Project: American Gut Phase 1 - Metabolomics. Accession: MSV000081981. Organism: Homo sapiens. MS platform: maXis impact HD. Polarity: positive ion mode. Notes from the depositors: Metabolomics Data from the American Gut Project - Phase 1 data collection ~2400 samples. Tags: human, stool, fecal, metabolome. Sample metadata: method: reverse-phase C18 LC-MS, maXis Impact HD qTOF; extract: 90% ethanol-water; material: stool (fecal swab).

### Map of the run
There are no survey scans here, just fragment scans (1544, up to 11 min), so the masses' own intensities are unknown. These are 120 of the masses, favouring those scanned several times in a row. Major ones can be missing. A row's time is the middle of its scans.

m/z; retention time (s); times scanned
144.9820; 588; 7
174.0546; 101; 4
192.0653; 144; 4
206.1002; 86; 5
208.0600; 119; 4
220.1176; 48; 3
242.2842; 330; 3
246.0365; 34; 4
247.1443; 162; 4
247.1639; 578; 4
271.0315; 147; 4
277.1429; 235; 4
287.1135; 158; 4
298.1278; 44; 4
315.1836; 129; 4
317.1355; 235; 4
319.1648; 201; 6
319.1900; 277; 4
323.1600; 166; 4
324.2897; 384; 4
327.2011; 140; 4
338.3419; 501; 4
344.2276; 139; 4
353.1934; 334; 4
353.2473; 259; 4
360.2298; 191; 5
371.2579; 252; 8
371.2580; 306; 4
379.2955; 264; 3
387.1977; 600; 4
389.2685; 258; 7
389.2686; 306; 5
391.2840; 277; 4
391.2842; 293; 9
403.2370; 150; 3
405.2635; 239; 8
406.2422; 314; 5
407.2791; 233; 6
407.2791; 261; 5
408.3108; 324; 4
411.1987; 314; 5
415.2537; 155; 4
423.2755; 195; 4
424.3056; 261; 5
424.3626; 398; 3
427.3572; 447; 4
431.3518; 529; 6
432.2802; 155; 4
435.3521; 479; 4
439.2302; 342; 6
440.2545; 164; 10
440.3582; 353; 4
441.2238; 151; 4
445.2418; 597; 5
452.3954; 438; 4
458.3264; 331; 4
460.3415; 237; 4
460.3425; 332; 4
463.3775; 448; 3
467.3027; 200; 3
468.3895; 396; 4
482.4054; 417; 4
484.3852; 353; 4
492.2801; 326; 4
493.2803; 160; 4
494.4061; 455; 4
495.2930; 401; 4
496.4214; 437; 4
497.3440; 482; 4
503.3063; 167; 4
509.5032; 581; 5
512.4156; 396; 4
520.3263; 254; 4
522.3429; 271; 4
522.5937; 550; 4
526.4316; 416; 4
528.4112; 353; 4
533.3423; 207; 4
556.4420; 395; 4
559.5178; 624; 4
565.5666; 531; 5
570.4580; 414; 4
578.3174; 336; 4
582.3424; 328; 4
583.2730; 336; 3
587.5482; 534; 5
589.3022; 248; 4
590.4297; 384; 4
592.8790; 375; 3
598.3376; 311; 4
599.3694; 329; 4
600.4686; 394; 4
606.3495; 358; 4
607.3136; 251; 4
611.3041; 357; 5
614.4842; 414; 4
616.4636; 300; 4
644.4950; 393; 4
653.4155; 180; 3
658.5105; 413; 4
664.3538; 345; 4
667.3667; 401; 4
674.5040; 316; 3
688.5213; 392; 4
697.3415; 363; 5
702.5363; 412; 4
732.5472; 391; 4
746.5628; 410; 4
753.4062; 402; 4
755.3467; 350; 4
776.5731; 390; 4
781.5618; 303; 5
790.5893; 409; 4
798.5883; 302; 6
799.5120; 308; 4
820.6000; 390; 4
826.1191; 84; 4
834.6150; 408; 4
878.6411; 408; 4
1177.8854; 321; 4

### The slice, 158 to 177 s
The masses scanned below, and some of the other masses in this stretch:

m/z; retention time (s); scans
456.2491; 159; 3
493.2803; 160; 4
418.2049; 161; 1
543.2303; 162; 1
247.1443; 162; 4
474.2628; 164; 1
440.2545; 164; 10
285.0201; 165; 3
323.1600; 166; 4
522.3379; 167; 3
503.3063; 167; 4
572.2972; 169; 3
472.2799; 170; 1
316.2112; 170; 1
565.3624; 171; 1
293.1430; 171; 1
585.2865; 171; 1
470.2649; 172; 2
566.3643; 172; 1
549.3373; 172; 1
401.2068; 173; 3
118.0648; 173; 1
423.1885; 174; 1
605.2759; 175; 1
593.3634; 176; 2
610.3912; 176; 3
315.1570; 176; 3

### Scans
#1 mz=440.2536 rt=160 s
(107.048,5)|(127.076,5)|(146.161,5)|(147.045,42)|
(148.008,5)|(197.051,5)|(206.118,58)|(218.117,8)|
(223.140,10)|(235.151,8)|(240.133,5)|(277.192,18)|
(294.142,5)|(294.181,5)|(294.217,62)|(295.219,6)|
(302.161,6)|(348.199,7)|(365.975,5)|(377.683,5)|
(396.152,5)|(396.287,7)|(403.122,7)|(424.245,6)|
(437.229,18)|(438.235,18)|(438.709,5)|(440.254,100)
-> C25H34N3O4+; most likely C25H33N3O4 as [M+H]+. No structure assigned. Confidence 0.82.
Possible structures for C25H33N3O4 [M+H]+ (probability): O=C(C=Cc1ccc(O)cc1)NCCCCNCCCNC(=O)CCc1ccc(O)cc1 (in silico) (0.21); something else (0.79)
Assigned peaks: 127.076 C7H11O2+; 147.045 C9H7O2+; 206.118 C12H16NO2+; 218.117 C13H16NO2+; 240.133 C11H18N3O3+; 277.192 C16H25N2O2+; 294.181 C15H24N3O3+; 294.217 C16H28N3O2+; 440.254 precursor

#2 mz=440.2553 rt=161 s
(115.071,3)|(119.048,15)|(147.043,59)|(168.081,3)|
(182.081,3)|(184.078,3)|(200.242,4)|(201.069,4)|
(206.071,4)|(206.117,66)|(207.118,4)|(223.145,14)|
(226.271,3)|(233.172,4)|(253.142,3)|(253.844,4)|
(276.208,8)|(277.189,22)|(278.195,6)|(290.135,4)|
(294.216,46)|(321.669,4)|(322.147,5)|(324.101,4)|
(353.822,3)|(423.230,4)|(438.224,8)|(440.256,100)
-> C25H34N3O4+; most likely C25H33N3O4 as [M+H]+. No structure assigned. Confidence 0.95. Class: Cinnamic acids and derivatives.
Possible structures for C25H33N3O4 [M+H]+ (probability): NCCCCN(CCCNC(=O)CCc1ccc(O)cc1)C(=O)C=Cc1ccc(O)cc1 (in silico) (0.13); O=C(C=Cc1ccc(O)cc1)NCCCCNCCCNC(=O)CCc1ccc(O)cc1 (in silico) (0.09); something else (0.78)
Assigned peaks: 119.048 C6H5N3+•; 168.081 C12H10N+; 182.081 C9H12NO3+; 201.069 C16H9+; 206.071 C13H8N3+; 206.117 C12H16NO2+; 223.145 C12H19N2O2+; 276.208 C16H26N3O+; 277.189 C16H25N2O2+; 294.216 C16H28N3O2+; 423.230 C25H31N2O4+; 440.256 precursor

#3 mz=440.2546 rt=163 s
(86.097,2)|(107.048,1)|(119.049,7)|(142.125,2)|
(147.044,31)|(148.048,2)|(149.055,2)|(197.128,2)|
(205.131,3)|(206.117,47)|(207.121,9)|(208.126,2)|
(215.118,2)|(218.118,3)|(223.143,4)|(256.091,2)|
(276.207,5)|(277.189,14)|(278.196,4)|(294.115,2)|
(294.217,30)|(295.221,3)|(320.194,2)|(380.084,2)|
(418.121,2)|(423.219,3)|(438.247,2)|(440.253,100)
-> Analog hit: Dicoumaroyl Spermidine | O=C(C=Cc1ccc(O)cc1)NCCCCNCCCNC(=O)C=Cc1ccc(O)cc1 | [M+H]+ | delta +2.0157 | +H2. Ion C25H34N3O4+, neutral C25H33N3O4. Treat the relationship as a lead only.
Assigned peaks: 119.049 C8H7O+; 147.044 C9H7O2+; 206.117 C12H16NO2+; 276.207 C16H26N3O+; 294.217 C16H28N3O2+; 440.253 precursor

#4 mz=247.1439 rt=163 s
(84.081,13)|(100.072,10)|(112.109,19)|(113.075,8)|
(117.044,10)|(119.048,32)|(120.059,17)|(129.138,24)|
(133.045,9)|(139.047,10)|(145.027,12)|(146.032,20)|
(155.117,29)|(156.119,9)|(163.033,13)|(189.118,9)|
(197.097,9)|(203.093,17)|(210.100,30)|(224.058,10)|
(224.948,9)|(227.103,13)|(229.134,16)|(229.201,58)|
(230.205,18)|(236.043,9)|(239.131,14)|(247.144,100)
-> Best ion formula, uncertain: C14H19N2O2+. This scan alone may not settle the call.

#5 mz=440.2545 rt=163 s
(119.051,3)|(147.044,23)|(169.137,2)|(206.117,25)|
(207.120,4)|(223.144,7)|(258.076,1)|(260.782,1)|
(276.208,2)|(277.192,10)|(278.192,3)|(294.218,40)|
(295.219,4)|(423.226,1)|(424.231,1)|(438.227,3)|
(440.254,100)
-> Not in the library, but it fragments like Dicoumaroyl Spermidine (O=C(C=Cc1ccc(O)cc1)NCCCCNCCCNC(=O)C=Cc1ccc(O)cc1) offset by +2.0157 = +H2. So [M+H]+ of C25H33N3O4. The formula is firmer than the structure.
Assigned peaks: 147.044 C9H7O2+; 206.117 C12H16NO2+; 223.144 C12H19N2O2+; 276.208 C16H26N3O+; 277.192 C16H25N2O2+; 294.218 C16H28N3O2+; 423.226 C25H31N2O4+; 440.254 precursor

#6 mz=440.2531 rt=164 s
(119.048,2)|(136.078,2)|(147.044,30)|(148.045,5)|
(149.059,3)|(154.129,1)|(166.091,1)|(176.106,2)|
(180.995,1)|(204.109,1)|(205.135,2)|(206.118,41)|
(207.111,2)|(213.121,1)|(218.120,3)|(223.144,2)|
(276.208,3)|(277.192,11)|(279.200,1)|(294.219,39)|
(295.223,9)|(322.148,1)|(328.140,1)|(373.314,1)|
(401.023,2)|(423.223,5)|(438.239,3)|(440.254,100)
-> Ion formula C25H34N3O4+; adduct and structure open. Confidence 1.00. Class: Cinnamic acids and derivatives.
Assigned peaks: 147.044 C9H7O2+; 149.059 C9H9O2+; 176.106 C11H14NO+; 205.135 C12H17N2O+; 206.118 C12H16NO2+; 223.144 C12H19N2O2+; 277.192 C16H25N2O2+; 294.219 C16H28N3O2+; 440.254 precursor

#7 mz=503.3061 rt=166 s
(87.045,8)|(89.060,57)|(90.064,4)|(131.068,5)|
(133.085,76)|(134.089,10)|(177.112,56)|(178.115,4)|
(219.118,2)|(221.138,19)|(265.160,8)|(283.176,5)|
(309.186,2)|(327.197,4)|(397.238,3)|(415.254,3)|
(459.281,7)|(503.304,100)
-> Formula C22H46O12, ion [M+H]+. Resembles undecaethylene glycol (OCCOCCOCCOCCOCCOCCOCCOCCOCCOCCOCCO) but not peak for peak; possibly an isomer. Class: Organooxygen compounds.
Assigned peaks: 87.045 C4H7O2+; 89.060 C4H9O2+; 133.085 C6H13O3+; 177.112 C8H17O4+; 221.138 C10H21O5+; 265.160 C19H21O+; 283.176 C12H27O7+; 459.281 C20H43O11+; 503.304 precursor

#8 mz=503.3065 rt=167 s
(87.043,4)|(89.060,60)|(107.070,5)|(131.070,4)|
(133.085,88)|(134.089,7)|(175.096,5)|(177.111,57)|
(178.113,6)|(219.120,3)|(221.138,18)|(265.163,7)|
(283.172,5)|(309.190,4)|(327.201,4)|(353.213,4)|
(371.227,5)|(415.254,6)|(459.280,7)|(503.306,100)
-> C22H46O12, seen as [M+H]+. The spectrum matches undecaethylene glycol, OCCOCCOCCOCCOCCOCCOCCOCCOCCOCCOCCO (MSI level 2). Isomers are not excluded. (Organic oxygen compounds / Organooxygen compounds).
Assigned peaks: 89.060 C4H9O2+ (piece *CCOCCO); 107.070 C4H11O3+ (piece *OCCOCCO); 131.070 C6H11O3+; 133.085 C6H13O3+ (piece *CCOCCOCCO); 175.096 C8H15O4+; 177.111 C8H17O4+ (piece *CCOCCOCCOCCO); 221.138 C10H21O5+ (piece *CCOCCOCCOCCOCCO); 265.163 C12H25O6+ (piece *CCOCCOCCOCCOCCOCCO); 327.201 C14H31O8+ (piece *OCCOCCOCCOCCOCCOCCOCCO); 503.306 precursor

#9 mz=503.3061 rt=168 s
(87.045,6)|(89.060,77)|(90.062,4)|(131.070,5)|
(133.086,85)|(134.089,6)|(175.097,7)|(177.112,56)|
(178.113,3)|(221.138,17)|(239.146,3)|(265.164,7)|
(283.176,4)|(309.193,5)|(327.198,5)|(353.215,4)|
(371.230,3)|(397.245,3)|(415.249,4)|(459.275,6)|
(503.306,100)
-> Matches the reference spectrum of undecaethylene glycol. Formula C22H46O12, ion [M+H]+, structure OCCOCCOCCOCCOCCOCCOCCOCCOCCOCCOCCO. Stereochemistry is not determined. Class: Organic oxygen compounds / Organooxygen compounds.
Assigned peaks: 89.060 C4H9O2+ (piece *CCOCCO); 131.070 C6H11O3+; 133.086 C6H13O3+ (piece *CCOCCOCCO); 175.097 C8H15O4+; 177.112 C8H17O4+ (piece *CCOCCOCCOCCO); 221.138 C10H21O5+ (piece *CCOCCOCCOCCOCCO); 265.164 C12H25O6+ (piece *CCOCCOCCOCCOCCOCCO); 283.176 C12H27O7+ (piece *OCCOCCOCCOCCOCCOCCO); 503.306 precursor

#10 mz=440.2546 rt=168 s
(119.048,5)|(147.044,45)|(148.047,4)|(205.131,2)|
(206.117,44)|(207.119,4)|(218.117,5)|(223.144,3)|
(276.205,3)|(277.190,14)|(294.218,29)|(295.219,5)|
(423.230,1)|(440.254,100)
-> Level 3: related to the [M+H]+ ion of Dicoumaroyl Spermidine, O=C(C=Cc1ccc(O)cc1)NCCCCNCCCNC(=O)C=Cc1ccc(O)cc1, with +H2 (+2.0157 Da). So [M+H]+ of C25H33N3O4. Likely change: two more hydrogens (a reduced form). The scaffold is a hypothesis.
Assigned peaks: 119.048 C6H5N3+•; 147.044 C9H7O2+; 206.117 C12H16NO2+; 223.144 C12H19N2O2+; 277.190 C16H25N2O2+; 294.218 C16H28N3O2+; 440.254 precursor

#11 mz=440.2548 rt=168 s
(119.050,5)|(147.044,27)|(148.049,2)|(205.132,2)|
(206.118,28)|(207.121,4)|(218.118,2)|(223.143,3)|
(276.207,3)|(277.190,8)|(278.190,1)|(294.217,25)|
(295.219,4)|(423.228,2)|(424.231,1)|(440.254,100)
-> Ion formula C25H34N3O4+; adduct and structure open. Confidence 1.00. Class: Cinnamic acids and derivatives.
Assigned peaks: 119.050 C8H7O+; 147.044 C9H7O2+; 206.118 C12H16NO2+; 218.118 C13H16NO2+; 223.143 C12H19N2O2+; 276.207 C16H26N3O+; 277.190 C16H25N2O2+; 278.190 C20H24N+; 294.217 C16H28N3O2+; 423.228 C25H31N2O4+; 440.254 precursor

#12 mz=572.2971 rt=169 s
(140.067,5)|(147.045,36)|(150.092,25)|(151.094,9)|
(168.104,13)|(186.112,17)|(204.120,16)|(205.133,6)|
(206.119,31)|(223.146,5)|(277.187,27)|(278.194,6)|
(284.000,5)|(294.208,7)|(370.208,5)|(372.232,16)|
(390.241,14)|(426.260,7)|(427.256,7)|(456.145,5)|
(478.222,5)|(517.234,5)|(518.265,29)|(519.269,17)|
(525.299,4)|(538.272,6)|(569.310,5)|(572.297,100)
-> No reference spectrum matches. No formula scored well. Precursor loses 3 H2O to 518.265. Low-mass fragments fit 150.092 C9H12NO+.

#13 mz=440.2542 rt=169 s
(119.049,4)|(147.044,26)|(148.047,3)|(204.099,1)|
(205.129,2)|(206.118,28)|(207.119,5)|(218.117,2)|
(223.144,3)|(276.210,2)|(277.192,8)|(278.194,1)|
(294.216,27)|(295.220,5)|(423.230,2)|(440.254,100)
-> Ion formula C25H34N3O4+; adduct and structure open. Confidence 1.00. Class: Cinnamic acids and derivatives.
Assigned peaks: 119.049 C8H7O+; 147.044 C9H7O2+; 206.118 C12H16NO2+; 218.117 C13H16NO2+; 223.144 C12H19N2O2+; 277.192 C16H25N2O2+; 294.216 C16H28N3O2+; 423.230 C25H31N2O4+; 440.254 precursor

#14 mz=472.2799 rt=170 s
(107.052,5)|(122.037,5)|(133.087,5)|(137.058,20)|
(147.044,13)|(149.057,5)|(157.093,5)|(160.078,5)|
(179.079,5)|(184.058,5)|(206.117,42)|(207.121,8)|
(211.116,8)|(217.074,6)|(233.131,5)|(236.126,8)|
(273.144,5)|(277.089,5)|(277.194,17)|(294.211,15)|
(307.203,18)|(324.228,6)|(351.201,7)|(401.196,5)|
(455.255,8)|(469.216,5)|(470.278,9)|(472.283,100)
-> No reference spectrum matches. No formula scored well. Precursor loses NH3 to 455.255.

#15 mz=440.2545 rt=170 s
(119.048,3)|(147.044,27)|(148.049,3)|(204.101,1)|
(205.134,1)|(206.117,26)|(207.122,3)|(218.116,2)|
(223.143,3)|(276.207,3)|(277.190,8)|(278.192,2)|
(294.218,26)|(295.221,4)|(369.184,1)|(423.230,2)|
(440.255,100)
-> Ion formula C25H34N3O4+; adduct and structure open. Confidence 1.00. Class: Cinnamic acids and derivatives.
Assigned peaks: 119.048 C8H7O+; 147.044 C9H7O2+; 205.134 C12H17N2O+; 206.117 C12H16NO2+; 218.116 C13H16NO2+; 223.143 C12H19N2O2+; 276.207 C16H26N3O+; 277.190 C16H25N2O2+; 294.218 C16H28N3O2+; 423.230 C25H31N2O4+; 440.255 precursor

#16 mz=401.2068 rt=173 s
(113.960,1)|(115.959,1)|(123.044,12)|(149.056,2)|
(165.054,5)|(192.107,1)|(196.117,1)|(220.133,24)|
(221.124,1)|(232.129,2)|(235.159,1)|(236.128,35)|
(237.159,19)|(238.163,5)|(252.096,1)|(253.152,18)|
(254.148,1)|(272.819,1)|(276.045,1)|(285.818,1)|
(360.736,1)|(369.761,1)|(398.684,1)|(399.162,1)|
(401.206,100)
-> C22H29N2O5+; most likely C22H28N2O5 as [M+H]+. No structure assigned. Confidence 0.95. Class: Phenols.
Possible structures for C22H28N2O5 [M+H]+ (probability): O=C(CCc1ccc(O)cc1)NCCCCNC(=O)CCc1ccc(O)c(O)c1 (in silico) (0.22); something else (0.78)
Assigned peaks: 123.044 C7H7O2+; 149.056 C4H9N2O4+; 165.054 C9H9O3+; 220.133 C13H18NO2+; 236.128 C13H18NO3+; 237.159 C13H21N2O2+; 401.206 precursor

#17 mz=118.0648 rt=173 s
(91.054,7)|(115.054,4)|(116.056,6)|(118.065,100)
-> Ion formula C8H8N+; adduct and structure open.

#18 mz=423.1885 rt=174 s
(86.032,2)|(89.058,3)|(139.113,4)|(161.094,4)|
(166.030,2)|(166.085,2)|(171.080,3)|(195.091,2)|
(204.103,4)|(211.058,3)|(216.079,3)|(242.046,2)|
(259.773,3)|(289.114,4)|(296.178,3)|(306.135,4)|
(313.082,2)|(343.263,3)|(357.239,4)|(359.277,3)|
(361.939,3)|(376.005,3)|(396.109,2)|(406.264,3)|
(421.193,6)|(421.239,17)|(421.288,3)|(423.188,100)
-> Appears at about the same time as scan 16, and together they fit one molecule, C22H28N2O5, as [M+H]+ there and [M+Na]+ here. The ion is then C22H28N2NaO5+.

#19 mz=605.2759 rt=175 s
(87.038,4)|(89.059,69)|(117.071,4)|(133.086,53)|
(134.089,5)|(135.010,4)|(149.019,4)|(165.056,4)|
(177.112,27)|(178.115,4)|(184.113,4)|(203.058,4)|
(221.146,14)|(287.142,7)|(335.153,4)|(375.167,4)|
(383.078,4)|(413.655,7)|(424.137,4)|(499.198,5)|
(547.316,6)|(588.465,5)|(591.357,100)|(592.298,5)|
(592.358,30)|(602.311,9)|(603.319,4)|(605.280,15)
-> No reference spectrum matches. No formula scored well. Low-mass fragments fit 133.086 C6H13O3+, 89.059 C4H9O2+.

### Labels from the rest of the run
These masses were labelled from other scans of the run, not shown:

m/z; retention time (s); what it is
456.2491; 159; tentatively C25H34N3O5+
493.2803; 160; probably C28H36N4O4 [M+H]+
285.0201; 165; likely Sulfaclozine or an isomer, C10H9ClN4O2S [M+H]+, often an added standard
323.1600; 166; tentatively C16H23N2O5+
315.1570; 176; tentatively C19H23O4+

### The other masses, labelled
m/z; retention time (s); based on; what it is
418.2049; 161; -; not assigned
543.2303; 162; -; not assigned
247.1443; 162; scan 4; tentatively C14H19N2O2+
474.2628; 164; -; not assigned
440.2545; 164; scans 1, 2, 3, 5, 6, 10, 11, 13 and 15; probably C25H33N3O4 [M+H]+
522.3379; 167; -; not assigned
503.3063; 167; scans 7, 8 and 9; putatively undecaethylene glycol, C22H46O12 [M+H]+, usually a lab contaminant
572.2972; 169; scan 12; not assigned
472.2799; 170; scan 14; not assigned
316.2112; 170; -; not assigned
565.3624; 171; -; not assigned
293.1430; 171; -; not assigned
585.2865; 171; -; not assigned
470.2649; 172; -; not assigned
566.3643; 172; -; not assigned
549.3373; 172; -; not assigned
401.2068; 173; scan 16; probably C22H28N2O5 [M+H]+
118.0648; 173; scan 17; probably C8H8N+
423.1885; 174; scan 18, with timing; probably [M+Na]+ of the molecule that gives 401.2068 (C22H28N2O5)
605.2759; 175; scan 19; not assigned
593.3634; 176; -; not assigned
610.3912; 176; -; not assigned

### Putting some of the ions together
- At 173 s, 2 masses probably come from one molecule, C22H28N2O5: 401.2068 [M+H]+ and 423.1885 [M+Na]+.